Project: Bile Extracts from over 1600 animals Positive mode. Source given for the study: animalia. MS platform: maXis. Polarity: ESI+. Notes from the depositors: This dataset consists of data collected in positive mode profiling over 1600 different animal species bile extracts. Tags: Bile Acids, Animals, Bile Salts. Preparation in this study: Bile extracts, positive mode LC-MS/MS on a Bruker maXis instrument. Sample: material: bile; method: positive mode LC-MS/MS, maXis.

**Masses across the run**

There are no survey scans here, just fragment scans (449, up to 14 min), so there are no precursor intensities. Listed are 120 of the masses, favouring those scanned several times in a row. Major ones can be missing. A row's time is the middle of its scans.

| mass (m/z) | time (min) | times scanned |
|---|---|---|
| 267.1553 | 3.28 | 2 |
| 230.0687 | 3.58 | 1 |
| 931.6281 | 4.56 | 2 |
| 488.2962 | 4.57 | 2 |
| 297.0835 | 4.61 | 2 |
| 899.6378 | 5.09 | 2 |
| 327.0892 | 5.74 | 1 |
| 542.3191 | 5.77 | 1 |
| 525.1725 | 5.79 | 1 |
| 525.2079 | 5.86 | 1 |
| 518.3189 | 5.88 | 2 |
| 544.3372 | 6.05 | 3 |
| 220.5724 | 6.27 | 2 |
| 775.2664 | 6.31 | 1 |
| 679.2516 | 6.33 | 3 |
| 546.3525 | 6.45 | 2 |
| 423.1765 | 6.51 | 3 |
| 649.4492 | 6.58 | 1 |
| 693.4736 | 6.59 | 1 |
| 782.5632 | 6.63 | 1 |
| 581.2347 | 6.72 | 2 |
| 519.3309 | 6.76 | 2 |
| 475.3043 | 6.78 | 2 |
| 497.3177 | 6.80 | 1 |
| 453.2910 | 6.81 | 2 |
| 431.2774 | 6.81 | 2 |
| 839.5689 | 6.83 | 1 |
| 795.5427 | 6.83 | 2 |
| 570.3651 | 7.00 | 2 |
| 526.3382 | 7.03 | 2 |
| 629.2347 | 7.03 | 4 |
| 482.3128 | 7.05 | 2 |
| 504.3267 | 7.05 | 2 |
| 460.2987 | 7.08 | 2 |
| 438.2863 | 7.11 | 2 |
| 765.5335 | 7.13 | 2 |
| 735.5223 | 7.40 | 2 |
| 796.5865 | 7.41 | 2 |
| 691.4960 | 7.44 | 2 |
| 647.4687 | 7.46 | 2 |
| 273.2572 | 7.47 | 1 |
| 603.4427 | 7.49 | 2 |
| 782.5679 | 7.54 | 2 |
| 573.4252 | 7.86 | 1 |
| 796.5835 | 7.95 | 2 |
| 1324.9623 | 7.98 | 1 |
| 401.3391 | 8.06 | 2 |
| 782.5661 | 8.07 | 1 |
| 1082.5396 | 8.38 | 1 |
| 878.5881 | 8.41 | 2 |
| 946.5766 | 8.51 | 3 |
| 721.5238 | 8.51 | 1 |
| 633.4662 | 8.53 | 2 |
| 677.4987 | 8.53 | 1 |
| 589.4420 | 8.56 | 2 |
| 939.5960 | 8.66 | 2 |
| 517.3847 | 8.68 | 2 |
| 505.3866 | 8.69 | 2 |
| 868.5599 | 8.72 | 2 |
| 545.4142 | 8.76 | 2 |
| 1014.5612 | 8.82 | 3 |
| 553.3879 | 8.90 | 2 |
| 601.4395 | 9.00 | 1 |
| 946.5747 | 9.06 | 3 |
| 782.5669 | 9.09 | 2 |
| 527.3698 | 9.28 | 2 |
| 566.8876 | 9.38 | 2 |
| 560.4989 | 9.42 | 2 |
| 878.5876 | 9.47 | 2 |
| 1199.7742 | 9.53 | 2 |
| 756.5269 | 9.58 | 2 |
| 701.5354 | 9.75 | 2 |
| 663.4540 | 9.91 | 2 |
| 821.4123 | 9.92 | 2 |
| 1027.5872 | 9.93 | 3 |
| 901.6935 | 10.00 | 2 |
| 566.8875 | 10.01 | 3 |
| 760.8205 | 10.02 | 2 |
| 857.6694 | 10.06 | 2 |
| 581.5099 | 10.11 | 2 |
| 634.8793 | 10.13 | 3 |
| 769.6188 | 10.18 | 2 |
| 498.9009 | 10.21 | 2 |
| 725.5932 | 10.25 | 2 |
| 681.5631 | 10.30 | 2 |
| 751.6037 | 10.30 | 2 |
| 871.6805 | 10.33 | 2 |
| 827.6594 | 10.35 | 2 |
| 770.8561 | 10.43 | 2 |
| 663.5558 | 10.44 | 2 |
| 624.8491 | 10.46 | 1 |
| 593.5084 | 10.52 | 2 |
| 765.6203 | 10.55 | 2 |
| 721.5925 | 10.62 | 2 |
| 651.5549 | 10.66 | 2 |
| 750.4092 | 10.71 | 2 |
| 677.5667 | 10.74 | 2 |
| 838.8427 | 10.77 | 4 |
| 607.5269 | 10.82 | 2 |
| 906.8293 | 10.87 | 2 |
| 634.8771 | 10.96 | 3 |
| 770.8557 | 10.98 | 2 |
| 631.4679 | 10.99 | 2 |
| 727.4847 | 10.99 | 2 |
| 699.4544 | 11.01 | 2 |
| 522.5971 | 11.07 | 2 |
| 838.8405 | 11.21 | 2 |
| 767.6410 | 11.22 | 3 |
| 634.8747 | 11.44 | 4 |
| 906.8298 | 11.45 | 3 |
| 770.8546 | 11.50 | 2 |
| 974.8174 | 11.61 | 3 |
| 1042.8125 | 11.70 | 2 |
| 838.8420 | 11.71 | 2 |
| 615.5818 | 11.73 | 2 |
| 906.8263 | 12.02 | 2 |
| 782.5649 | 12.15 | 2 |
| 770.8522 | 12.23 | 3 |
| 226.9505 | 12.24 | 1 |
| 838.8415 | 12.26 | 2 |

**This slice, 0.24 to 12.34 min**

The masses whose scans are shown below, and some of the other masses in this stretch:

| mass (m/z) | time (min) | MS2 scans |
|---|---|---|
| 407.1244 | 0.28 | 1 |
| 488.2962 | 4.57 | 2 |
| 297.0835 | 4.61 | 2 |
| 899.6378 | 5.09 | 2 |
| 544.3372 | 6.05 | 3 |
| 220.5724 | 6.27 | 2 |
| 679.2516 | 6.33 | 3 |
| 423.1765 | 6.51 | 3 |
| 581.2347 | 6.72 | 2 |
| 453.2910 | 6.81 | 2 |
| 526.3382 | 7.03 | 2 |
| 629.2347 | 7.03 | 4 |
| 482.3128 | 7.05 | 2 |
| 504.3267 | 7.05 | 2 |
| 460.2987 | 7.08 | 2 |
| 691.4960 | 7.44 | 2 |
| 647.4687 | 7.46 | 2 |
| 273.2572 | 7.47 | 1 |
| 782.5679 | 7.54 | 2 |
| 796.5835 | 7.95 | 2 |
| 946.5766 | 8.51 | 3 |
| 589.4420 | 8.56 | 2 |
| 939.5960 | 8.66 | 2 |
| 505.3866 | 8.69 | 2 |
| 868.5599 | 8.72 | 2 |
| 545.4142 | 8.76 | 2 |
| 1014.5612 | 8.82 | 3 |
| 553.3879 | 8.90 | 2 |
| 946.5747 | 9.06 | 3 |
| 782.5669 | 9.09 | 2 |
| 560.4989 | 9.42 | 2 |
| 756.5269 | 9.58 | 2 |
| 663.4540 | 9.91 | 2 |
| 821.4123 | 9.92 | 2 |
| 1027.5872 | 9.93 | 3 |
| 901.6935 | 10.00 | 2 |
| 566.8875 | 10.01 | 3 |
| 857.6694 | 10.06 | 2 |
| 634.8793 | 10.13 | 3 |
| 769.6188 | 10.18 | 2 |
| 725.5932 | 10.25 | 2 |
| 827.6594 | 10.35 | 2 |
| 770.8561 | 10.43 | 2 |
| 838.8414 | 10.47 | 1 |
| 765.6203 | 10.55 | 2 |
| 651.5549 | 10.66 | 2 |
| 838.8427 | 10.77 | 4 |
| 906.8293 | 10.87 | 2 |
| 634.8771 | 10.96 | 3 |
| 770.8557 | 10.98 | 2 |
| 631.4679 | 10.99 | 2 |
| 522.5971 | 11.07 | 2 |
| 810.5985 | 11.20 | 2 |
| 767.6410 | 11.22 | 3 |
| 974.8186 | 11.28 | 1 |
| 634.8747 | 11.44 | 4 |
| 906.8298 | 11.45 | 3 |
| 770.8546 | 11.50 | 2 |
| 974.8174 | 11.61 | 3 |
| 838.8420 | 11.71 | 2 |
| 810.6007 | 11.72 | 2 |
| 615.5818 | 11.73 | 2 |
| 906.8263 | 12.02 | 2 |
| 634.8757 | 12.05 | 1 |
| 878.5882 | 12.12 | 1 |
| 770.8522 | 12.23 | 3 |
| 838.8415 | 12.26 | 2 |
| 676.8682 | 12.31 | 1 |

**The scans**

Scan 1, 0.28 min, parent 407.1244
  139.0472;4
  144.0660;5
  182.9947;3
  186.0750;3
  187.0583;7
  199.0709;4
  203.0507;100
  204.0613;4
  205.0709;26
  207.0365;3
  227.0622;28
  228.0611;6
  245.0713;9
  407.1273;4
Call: Losses from the precursor: C6H12O6 to 227.0622. Candidate ion formulas, none certain: C19H23N2O6S+, score 0.13. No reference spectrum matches.

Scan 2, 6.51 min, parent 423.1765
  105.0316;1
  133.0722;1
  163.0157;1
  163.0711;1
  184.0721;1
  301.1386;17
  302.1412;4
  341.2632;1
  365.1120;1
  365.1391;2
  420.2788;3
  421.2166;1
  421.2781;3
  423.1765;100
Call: Ion formula probably C23H28NaO6+. A better scan would help confirm this.
Assigned peaks: 105.0316 = C5H6NaO+; 301.1386 = C16H22NaO4+; 423.1765 = precursor

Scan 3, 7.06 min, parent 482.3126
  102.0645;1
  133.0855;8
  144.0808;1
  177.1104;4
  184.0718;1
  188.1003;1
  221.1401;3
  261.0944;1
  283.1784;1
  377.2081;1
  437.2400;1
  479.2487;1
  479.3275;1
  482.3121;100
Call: Small ions: 144.0808 C10H10N+, 102.0645 C3H8N3O+. No confident formula. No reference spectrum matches.

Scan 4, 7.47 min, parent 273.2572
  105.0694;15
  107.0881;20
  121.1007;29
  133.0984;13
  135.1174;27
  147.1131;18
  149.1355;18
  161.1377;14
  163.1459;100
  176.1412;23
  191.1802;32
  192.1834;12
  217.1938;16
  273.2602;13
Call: Composition C20H33+; not identified further. Some main peaks are unassigned, so the spectrum may be mixed.

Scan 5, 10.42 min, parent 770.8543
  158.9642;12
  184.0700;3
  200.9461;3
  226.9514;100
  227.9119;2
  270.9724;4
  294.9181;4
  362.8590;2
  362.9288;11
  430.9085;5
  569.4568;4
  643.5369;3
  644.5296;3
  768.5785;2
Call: Reads as salt cluster ion.

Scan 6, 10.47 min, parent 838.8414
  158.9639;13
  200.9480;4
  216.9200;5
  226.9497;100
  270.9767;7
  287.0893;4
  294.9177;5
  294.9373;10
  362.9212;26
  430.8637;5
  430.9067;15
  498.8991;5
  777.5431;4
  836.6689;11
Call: Reads as salt cluster ion.

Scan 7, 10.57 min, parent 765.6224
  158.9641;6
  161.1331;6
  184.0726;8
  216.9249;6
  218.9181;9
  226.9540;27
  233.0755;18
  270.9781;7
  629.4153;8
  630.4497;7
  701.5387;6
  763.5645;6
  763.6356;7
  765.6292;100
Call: Small ions: 161.1331 C12H17+. No confident formula. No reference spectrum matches.

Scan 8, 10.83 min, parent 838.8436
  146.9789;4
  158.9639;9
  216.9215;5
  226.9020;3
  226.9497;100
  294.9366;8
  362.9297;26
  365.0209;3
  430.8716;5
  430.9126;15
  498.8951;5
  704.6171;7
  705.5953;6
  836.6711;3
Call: Reads as salt cluster ion.

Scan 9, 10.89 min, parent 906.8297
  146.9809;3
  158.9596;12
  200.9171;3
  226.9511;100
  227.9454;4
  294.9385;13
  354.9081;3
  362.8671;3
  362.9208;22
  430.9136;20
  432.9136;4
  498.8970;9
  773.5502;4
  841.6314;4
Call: Reads as salt cluster ion.

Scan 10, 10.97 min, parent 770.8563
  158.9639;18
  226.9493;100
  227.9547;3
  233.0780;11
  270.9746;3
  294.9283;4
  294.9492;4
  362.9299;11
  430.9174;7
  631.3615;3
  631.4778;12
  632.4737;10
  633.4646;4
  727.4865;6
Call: Reads as salt cluster ion.

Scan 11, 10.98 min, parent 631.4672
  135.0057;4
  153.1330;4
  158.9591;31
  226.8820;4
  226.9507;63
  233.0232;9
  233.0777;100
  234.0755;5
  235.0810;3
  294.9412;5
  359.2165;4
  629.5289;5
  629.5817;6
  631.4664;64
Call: Likely formula C40H64O4 ([M+Na]+, ion C40H64NaO4+).
Candidates for C40H64O4 [M+Na]+, with the chance of each: CCC(CCC(C)C1CCC2C3CCC4CC(OC(=O)CCc5ccc(OC)c(OC)c5)CCC4(C)C3CCC12C)C(C)C (in silico) (14%); other (86%)
Assigned peaks: 233.0777 = C11H14NaO4+; 359.2165 = C20H32NaO4+; 631.4664 = precursor

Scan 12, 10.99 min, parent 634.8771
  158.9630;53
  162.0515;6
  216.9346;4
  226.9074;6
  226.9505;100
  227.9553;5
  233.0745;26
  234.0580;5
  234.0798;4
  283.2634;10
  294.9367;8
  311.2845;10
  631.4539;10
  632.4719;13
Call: Reads as salt cluster ion. A better scan would help confirm this.

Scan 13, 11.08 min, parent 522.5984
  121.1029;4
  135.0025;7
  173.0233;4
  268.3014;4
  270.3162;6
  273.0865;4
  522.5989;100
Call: Ion formula probably C36H76N+. A better scan would help confirm this.

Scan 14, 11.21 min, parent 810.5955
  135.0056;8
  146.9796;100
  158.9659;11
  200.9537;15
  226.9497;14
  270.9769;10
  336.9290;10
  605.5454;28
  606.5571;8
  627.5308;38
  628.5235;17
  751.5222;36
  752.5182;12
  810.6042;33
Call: Ion formula probably C46H85NO8P+.

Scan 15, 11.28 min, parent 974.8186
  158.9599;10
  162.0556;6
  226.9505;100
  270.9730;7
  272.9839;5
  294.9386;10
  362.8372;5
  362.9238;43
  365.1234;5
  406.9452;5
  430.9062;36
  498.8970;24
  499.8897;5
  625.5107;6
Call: Ion formula probably C63H108NO6+. A better scan would help confirm this. Some main peaks are unassigned, so the spectrum may be mixed.

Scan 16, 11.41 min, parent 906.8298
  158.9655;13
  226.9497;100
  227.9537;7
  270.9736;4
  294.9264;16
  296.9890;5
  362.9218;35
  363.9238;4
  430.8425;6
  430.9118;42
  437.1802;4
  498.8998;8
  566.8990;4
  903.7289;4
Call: Reads as salt cluster ion.

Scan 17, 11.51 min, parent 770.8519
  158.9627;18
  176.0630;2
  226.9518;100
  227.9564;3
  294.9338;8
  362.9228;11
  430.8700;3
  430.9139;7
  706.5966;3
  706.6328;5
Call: Reads as salt cluster ion. A better scan would help confirm this.

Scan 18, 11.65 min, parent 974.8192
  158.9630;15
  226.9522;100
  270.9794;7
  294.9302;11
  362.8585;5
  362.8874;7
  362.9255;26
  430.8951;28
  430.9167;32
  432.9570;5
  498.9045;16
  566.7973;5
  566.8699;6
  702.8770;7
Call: Ion formula probably C63H108NO6+. A better scan would help confirm this. Some main peaks are unassigned, so the spectrum may be mixed.

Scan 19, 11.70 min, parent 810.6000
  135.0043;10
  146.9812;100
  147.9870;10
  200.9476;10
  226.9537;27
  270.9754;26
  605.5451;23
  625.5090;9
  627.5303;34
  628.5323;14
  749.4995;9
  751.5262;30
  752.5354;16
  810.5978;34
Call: Composition C46H85NO8P+; not identified further. A better scan would help confirm this.

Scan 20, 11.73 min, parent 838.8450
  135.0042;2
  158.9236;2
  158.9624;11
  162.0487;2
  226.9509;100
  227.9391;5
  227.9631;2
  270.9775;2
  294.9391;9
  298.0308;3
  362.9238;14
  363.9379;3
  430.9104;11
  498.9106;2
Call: Reads as salt cluster ion (C12H8O20F6Na11+).

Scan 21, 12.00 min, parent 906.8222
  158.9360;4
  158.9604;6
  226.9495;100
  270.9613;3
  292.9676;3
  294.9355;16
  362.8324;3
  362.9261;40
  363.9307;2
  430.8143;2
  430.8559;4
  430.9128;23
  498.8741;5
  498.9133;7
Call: Reads as salt cluster ion. A better scan would help confirm this.

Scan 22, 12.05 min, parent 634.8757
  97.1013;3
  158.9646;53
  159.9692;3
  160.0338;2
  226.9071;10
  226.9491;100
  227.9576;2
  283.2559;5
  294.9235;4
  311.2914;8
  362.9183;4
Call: Reads as salt cluster ion.

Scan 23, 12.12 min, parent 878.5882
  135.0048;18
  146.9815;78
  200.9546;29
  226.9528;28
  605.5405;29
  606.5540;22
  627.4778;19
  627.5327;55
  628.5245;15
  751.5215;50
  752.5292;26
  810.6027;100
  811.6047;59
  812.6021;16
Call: Ion formula probably C47H86NNaO10P+. This ion alone may not settle the call.
Assigned peaks: 135.0048 = C5H4NaO3+; 146.9815 = C2H5NaO4P+; 200.9546 = C4H3NaO6P+

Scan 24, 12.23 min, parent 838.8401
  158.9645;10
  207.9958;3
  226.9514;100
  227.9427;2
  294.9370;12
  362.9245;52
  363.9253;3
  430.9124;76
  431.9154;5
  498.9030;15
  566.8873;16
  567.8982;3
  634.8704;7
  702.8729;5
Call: Reads as salt cluster ion.

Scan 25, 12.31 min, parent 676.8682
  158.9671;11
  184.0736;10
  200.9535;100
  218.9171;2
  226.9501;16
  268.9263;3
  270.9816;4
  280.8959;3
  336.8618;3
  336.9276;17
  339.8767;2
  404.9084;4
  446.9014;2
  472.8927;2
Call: Reads as inorganic or metal-containing ion.

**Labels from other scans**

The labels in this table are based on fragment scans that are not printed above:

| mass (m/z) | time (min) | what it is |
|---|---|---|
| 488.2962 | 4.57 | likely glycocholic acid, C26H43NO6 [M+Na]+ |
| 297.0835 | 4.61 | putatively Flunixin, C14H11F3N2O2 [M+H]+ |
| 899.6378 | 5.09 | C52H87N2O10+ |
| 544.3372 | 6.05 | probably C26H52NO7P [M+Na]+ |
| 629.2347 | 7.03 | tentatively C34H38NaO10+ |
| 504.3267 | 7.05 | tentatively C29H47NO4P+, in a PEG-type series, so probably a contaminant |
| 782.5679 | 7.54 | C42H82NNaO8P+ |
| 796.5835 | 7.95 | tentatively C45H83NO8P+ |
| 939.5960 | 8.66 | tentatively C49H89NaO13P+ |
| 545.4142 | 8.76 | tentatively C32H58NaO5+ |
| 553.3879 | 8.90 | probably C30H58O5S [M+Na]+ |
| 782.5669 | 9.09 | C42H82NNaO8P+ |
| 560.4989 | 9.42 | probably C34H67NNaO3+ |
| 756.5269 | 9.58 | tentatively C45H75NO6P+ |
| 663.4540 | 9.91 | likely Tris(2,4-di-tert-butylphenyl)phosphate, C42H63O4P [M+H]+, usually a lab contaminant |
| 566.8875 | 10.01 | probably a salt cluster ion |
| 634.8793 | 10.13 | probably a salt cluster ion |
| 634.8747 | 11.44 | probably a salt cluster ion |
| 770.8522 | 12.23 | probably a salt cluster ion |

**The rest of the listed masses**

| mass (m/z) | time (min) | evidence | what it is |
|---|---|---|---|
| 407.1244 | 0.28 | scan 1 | unknown |
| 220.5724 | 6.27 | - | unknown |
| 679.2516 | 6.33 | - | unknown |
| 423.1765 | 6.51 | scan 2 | tentatively C23H28NaO6+ |
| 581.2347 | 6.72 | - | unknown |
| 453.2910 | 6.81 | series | probably an ethoxylated polymer, one of a series with steps of C2H4O |
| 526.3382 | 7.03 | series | probably an ethoxylated polymer, one of a series with steps of C2H4O |
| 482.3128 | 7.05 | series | probably an ethoxylated polymer, one of a series with steps of C2H4O |
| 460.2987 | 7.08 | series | probably an ethoxylated polymer, one of a series with steps of C2H4O |
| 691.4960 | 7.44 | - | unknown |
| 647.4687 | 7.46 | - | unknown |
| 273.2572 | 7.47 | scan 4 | probably C20H33+ (the spectrum may be mixed) |
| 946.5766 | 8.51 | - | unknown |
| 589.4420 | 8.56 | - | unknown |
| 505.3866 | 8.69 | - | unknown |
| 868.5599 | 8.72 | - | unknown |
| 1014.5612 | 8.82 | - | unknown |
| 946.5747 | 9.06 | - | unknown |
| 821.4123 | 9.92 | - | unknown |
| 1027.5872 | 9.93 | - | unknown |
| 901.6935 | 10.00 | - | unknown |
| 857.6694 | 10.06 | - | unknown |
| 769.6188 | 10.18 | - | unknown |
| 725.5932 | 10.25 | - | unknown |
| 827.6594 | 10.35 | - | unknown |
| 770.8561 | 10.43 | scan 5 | probably a salt cluster ion |
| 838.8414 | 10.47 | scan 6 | probably a salt cluster ion |
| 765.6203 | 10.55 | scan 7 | unknown |
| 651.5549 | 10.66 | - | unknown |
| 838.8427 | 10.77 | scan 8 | probably a salt cluster ion |
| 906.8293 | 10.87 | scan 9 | probably a salt cluster ion |
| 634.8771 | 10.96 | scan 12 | probably a salt cluster ion |
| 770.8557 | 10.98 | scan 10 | probably a salt cluster ion |
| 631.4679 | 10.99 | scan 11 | probably C40H64O4 [M+Na]+ |
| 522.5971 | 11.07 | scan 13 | tentatively C36H76N+ |
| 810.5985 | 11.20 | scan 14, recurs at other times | tentatively C46H85NO8P+ (perhaps background, or a peak's tail) |
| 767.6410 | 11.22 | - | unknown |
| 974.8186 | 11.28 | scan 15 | tentatively C63H108NO6+ (the spectrum may be mixed) |
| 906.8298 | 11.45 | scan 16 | probably a salt cluster ion |
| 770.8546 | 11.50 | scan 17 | probably a salt cluster ion |
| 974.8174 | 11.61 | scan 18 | tentatively C63H108NO6+ (the spectrum may be mixed) |
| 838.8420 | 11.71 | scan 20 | probably a salt cluster ion |
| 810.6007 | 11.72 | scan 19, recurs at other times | probably C46H85NO8P+ (perhaps background, or a peak's tail) |
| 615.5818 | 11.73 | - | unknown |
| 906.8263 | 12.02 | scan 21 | probably a salt cluster ion |
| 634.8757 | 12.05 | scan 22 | probably a salt cluster ion |
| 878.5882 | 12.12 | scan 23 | tentatively C47H86NNaO10P+ |
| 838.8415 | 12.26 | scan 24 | probably a salt cluster ion |
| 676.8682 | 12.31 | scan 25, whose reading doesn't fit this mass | unknown |